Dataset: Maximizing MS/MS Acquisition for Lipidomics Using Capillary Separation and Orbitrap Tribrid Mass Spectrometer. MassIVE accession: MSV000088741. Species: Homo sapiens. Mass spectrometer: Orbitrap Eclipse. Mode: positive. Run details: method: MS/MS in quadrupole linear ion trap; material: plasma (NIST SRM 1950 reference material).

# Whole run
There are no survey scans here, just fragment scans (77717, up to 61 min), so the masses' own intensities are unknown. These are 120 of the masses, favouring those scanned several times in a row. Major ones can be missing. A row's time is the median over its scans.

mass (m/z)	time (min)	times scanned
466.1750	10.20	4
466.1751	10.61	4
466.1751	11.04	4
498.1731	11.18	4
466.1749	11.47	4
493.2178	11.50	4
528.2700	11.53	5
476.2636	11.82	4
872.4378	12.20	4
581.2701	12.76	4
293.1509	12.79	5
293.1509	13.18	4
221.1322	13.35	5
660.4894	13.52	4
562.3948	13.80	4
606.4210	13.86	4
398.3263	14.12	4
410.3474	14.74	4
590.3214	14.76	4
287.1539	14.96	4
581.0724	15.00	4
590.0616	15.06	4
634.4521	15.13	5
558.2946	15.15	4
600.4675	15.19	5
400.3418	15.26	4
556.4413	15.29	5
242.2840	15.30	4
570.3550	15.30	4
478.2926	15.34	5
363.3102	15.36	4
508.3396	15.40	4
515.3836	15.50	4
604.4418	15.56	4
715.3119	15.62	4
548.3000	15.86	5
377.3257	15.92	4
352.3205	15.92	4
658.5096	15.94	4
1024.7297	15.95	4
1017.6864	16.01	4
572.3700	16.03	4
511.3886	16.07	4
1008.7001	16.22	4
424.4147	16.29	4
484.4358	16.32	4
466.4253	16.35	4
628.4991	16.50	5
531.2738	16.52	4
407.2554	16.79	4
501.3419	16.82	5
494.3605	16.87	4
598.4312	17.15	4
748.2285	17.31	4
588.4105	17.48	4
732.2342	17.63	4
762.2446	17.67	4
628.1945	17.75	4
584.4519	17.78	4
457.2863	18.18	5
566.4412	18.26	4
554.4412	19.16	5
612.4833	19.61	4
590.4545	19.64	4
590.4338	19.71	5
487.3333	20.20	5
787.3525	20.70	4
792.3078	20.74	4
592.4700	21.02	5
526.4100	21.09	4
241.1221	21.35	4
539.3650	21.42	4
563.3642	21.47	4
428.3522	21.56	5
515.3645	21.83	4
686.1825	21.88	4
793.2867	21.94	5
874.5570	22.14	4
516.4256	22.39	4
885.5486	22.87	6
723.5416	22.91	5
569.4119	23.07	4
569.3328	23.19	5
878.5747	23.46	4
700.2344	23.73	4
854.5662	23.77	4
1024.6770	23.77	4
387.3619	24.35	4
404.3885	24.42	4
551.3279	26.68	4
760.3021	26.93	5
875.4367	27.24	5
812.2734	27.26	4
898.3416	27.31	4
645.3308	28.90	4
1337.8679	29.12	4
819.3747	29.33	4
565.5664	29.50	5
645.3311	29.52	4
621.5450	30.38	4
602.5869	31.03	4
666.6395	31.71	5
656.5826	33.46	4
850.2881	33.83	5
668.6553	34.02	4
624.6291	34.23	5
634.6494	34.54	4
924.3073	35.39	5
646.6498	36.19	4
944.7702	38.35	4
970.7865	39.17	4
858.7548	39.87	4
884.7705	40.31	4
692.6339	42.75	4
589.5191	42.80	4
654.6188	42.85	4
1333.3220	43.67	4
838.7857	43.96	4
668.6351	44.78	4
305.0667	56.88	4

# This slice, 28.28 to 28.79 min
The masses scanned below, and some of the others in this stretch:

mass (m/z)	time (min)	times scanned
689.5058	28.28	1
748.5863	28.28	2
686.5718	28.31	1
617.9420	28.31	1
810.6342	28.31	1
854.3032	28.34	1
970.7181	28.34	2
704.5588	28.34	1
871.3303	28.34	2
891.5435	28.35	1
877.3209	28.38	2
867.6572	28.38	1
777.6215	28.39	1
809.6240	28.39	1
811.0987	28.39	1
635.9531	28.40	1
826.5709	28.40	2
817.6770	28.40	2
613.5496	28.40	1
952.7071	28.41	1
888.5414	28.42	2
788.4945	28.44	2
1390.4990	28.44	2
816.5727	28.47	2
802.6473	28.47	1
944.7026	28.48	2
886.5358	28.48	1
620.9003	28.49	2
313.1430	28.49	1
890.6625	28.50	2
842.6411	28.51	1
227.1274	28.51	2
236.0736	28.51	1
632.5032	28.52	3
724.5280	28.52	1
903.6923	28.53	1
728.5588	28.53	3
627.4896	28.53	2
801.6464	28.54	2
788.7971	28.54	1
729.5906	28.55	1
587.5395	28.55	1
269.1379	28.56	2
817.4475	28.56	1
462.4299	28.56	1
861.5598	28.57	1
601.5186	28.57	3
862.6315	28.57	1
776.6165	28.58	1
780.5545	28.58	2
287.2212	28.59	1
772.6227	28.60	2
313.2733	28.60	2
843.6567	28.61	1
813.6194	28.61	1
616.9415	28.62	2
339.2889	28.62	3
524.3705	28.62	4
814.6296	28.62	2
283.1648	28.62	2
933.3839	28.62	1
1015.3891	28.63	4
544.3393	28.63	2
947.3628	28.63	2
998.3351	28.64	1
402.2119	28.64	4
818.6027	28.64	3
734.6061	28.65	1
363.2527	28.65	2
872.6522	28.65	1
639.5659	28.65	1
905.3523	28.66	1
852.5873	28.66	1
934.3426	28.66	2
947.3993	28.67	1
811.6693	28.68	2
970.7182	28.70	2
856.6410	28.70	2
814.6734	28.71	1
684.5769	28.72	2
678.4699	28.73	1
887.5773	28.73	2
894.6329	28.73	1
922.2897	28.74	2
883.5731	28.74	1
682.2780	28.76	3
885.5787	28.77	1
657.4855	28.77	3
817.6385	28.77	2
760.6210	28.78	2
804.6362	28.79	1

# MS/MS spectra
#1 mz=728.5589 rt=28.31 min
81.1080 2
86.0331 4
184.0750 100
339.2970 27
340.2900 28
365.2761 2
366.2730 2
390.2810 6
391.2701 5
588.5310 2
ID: Ion formula probably C41H79NO7P+.
Peak formulas, by exact mass:
m/z 184.0750 C12H10NO+

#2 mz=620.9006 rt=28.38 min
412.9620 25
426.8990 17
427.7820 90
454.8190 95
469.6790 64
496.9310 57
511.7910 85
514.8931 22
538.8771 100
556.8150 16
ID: Reads as inorganic or metal-containing ion.

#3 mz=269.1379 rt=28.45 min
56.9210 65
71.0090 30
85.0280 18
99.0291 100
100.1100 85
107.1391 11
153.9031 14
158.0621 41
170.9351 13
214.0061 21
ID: Unassigned.

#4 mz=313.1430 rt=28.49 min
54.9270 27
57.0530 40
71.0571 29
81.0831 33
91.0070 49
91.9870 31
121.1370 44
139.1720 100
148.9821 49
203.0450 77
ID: No annotation.

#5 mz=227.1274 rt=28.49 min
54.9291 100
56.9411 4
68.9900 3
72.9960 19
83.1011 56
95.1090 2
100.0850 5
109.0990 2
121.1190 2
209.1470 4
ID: Ion formula probably C12H19O4+. This scan alone may not settle the call. Some main peaks are unassigned, so the spectrum may be mixed.

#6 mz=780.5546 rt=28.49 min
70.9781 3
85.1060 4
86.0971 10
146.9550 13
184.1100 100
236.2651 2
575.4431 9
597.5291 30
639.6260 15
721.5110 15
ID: Likely the lipid PC 36:4;O (C44H80NO9P, [M+H-H2O]+).
Peak formulas, by exact mass:
m/z 86.0971 C5H12N+
m/z 184.1100 C6H19NO3P+
m/z 575.4431 C32H64O6P+

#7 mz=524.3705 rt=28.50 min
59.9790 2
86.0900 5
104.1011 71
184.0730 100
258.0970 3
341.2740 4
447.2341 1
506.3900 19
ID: The ion is C26H55NO7P+. Class: Glycerophospholipids.
Peak formulas, by exact mass:
m/z 184.0730 C5H15NO4P+

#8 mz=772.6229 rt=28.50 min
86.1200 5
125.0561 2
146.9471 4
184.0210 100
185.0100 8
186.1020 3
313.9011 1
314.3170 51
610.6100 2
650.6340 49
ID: Ion formula probably C44H87NO7P+. This scan alone may not settle the call. Some main peaks are unassigned, so the spectrum may be mixed.

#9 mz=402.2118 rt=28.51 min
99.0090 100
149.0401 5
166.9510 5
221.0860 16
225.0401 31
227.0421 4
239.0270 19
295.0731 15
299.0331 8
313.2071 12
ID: Reads as siloxane background ion. This scan alone may not settle the call.

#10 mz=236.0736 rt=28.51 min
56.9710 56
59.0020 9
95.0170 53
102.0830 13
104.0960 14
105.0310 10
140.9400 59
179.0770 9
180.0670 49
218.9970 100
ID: Ion formula probably C12H14NO2S+. This scan alone may not settle the call. Some main peaks are unassigned, so the spectrum may be mixed.

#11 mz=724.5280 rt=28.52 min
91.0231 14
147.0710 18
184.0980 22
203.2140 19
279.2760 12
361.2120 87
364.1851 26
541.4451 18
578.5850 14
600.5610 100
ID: Ion formula probably C41H75NO7P+. This scan alone may not settle the call.
Peak formulas, by exact mass:
m/z 361.2120 C18H34O5P+

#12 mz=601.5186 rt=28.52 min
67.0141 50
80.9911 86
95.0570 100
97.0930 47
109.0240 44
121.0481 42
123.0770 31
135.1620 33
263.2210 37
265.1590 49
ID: The ion is C39H69O4+. This scan alone may not settle the call.

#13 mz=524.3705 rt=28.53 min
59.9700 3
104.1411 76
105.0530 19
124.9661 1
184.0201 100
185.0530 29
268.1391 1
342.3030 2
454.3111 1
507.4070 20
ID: Ion formula probably C26H55NO7P+. This scan alone may not settle the call. Some main peaks are unassigned, so the spectrum may be mixed.

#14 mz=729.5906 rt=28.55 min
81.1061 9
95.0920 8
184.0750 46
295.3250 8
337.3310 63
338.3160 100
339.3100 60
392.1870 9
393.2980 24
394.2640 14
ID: Likely the lipid SM 36:2;O2 (C41H81N2O6P, [M+H]+).
Peak formulas, by exact mass:
m/z 184.0750 C12H10NO+

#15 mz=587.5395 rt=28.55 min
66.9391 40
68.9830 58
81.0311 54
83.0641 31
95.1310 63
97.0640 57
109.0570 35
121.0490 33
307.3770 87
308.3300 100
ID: The ion is C39H71O3+. This scan alone may not settle the call. Some main peaks are unassigned, so the spectrum may be mixed.

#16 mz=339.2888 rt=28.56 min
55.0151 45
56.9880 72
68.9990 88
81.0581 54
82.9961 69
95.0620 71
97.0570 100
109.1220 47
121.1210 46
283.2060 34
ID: Ion formula probably C21H39O3+. This scan alone may not settle the call. Some main peaks are unassigned, so the spectrum may be mixed.

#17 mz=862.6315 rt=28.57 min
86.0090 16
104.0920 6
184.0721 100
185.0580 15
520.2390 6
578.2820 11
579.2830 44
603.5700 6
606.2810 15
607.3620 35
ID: PC 42:6, C50H88NO8P, [M+H]+; phosphatidylcholine by its class-specific fragments.
Peak formulas, by exact mass:
m/z 184.0721 C5H15NO4P+
m/z 603.5700 C40H75O3+
m/z 607.3620 C33H54NO7P+•

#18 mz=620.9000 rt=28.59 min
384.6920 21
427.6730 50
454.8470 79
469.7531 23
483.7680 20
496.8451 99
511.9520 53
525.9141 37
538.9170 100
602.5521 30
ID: Reads as inorganic or metal-containing ion.

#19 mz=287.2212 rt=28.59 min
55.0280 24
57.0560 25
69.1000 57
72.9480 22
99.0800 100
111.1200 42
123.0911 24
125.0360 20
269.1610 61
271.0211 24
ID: Unknown.

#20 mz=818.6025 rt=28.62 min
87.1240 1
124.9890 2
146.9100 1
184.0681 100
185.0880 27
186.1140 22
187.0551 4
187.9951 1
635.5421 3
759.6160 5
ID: Ion formula probably C43H85N3O9P+.

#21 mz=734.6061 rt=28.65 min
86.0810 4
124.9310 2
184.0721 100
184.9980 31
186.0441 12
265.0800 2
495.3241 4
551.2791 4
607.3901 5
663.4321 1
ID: Level 3: PC O-33:0 | C41H84NO7P | [M+H]+. Sum composition; the individual chains are not resolved.
Peak formulas, by exact mass:
m/z 184.0721 C5H15NO4P+
m/z 186.0441 C8H11O3P+•

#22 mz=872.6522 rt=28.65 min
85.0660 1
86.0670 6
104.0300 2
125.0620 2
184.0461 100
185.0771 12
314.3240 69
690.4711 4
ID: Ion formula probably C50H92NNaO7P+. This ion alone may not settle the call.

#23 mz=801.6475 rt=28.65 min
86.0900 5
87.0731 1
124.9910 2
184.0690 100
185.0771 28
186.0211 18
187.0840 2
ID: Ion formula probably C45H90N2O7P+.

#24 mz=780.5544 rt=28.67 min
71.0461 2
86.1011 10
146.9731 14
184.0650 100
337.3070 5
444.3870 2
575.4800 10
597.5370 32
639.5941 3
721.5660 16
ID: Ion formula probably C44H79NO8P+. Class: Glycerophospholipids.
Peak formulas, by exact mass:
m/z 575.4800 C33H68O5P+
m/z 597.5370 C37H74O3P+

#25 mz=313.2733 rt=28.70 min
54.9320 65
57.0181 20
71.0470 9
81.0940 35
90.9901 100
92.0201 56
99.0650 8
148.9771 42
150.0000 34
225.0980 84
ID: Ion formula probably C19H37O3+. This scan alone may not settle the call. Some main peaks are unassigned, so the spectrum may be mixed.

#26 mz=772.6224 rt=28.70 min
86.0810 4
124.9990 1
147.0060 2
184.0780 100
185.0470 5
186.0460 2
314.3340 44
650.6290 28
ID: Ion formula probably C44H87NO7P+. Some main peaks are unassigned, so the spectrum may be mixed.

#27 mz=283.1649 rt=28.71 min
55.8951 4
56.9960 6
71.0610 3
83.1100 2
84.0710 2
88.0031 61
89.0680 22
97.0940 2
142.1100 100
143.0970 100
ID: Ion formula probably C14H23N2O4+. This scan alone may not settle the call.
Peak formulas, by exact mass:
m/z 56.9960 C2HO2+
m/z 88.0031 C2H2NO3+
Chance of each structure for C7H11NO2 [2M+H]+:
1-morpholin-4-ylprop-2-en-1-one, C=CC(=O)N1CCOCC1: 24%
none of these: 76%

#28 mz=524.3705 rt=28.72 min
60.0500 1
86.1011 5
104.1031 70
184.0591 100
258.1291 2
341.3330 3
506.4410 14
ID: The ion is C26H55NO7P+.
Peak formulas, by exact mass:
m/z 184.0591 C8H10NO4+

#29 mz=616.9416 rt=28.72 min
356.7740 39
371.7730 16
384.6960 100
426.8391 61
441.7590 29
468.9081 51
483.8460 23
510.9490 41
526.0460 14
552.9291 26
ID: Reads as inorganic or metal-containing ion.

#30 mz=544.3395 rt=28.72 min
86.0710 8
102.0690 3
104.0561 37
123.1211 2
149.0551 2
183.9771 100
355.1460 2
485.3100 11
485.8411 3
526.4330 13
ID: Ion formula probably C26H52NNaO7P+. This ion alone may not settle the call.

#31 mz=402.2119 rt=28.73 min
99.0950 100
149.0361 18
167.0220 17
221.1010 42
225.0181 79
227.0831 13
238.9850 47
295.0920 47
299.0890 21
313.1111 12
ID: Reads as siloxane background ion. This scan alone may not settle the call.

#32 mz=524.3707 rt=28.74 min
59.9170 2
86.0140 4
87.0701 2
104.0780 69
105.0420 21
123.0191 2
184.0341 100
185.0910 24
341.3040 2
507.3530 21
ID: The ion is C26H55NO7P+. This scan alone may not settle the call. Some main peaks are unassigned, so the spectrum may be mixed.

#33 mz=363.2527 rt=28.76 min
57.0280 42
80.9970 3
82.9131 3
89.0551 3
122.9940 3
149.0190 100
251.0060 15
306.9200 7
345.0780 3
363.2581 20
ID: Ion formula probably C22H35O4+. Some main peaks are unassigned, so the spectrum may be mixed.

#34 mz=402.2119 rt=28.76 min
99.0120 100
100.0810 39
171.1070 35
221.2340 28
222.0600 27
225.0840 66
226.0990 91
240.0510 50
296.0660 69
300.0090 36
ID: Reads as siloxane background ion. This scan alone may not settle the call.

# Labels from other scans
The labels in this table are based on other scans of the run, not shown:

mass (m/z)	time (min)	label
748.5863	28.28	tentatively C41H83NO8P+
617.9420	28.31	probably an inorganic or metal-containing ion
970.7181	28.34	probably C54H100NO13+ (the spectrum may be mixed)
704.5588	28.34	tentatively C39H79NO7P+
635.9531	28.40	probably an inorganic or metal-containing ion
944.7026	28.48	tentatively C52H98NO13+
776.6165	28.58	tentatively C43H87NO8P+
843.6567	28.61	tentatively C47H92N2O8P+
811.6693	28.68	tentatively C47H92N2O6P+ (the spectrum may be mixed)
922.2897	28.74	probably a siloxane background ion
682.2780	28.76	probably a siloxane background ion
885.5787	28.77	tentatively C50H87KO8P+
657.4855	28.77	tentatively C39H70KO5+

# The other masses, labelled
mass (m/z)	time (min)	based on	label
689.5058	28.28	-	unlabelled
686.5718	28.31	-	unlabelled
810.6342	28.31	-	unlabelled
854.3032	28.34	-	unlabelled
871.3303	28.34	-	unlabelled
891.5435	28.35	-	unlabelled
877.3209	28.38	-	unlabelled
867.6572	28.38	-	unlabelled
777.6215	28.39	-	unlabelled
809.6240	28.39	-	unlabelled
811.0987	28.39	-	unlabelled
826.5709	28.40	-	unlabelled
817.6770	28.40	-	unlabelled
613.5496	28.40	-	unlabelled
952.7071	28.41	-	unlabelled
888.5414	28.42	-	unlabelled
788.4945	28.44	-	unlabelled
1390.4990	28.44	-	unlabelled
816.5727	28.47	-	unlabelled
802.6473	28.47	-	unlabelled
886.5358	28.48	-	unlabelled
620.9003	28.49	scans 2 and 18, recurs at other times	probably an inorganic or metal-containing ion (perhaps background, or a peak's tail)
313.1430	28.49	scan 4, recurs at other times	unlabelled (perhaps background, or a peak's tail)
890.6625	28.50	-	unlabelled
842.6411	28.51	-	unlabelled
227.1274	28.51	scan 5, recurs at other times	tentatively C12H19O4+ (the spectrum may be mixed) (perhaps background, or a peak's tail)
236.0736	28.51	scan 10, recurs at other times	tentatively C12H14NO2S+ (the spectrum may be mixed) (perhaps background, or a peak's tail)
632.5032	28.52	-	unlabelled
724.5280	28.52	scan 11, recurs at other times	tentatively C41H75NO7P+ (perhaps background, or a peak's tail)
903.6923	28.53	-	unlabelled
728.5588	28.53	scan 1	tentatively C41H79NO7P+
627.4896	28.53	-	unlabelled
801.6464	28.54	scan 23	tentatively C45H90N2O7P+
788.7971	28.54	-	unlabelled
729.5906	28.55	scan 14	likely SM 36:2;O2, C41H81N2O6P [M+H]+
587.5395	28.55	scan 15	probably C39H71O3+ (the spectrum may be mixed)
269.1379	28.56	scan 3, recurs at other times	unlabelled (perhaps background, or a peak's tail)
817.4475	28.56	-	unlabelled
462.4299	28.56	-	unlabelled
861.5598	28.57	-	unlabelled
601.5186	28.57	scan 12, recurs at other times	probably C39H69O4+ (perhaps background, or a peak's tail)
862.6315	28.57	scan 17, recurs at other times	PC 42:6, C50H88NO8P [M+H]+ (perhaps background, or a peak's tail)
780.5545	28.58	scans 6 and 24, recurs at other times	likely PC 36:4;O, C44H80NO9P [M+H-H2O]+ (perhaps background, or a peak's tail)
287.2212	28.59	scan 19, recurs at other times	unlabelled (perhaps background, or a peak's tail)
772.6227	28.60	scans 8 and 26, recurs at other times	tentatively C44H87NO7P+ (the spectrum may be mixed) (perhaps background, or a peak's tail)
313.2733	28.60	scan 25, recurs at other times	tentatively C19H37O3+ (the spectrum may be mixed) (perhaps background, or a peak's tail)
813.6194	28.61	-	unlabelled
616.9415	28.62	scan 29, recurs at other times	probably an inorganic or metal-containing ion (perhaps background, or a peak's tail)
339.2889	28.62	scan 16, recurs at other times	tentatively C21H39O3+ (the spectrum may be mixed) (perhaps background, or a peak's tail)
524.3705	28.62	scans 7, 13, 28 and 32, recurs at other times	C26H55NO7P+ (perhaps background, or a peak's tail)
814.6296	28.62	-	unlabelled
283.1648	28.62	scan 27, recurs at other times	tentatively C14H23N2O4+ (perhaps background, or a peak's tail)
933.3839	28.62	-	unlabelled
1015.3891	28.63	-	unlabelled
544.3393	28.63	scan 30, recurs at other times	tentatively C26H52NNaO7P+ (perhaps background, or a peak's tail)
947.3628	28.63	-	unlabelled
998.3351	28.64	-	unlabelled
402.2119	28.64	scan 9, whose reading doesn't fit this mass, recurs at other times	unlabelled (perhaps background, or a peak's tail)
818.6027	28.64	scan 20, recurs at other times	tentatively C43H85N3O9P+ (perhaps background, or a peak's tail)
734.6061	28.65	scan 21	PC O-33:0, C41H84NO7P [M+H]+
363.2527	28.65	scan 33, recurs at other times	tentatively C22H35O4+ (the spectrum may be mixed) (perhaps background, or a peak's tail)
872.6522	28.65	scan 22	tentatively C50H92NNaO7P+
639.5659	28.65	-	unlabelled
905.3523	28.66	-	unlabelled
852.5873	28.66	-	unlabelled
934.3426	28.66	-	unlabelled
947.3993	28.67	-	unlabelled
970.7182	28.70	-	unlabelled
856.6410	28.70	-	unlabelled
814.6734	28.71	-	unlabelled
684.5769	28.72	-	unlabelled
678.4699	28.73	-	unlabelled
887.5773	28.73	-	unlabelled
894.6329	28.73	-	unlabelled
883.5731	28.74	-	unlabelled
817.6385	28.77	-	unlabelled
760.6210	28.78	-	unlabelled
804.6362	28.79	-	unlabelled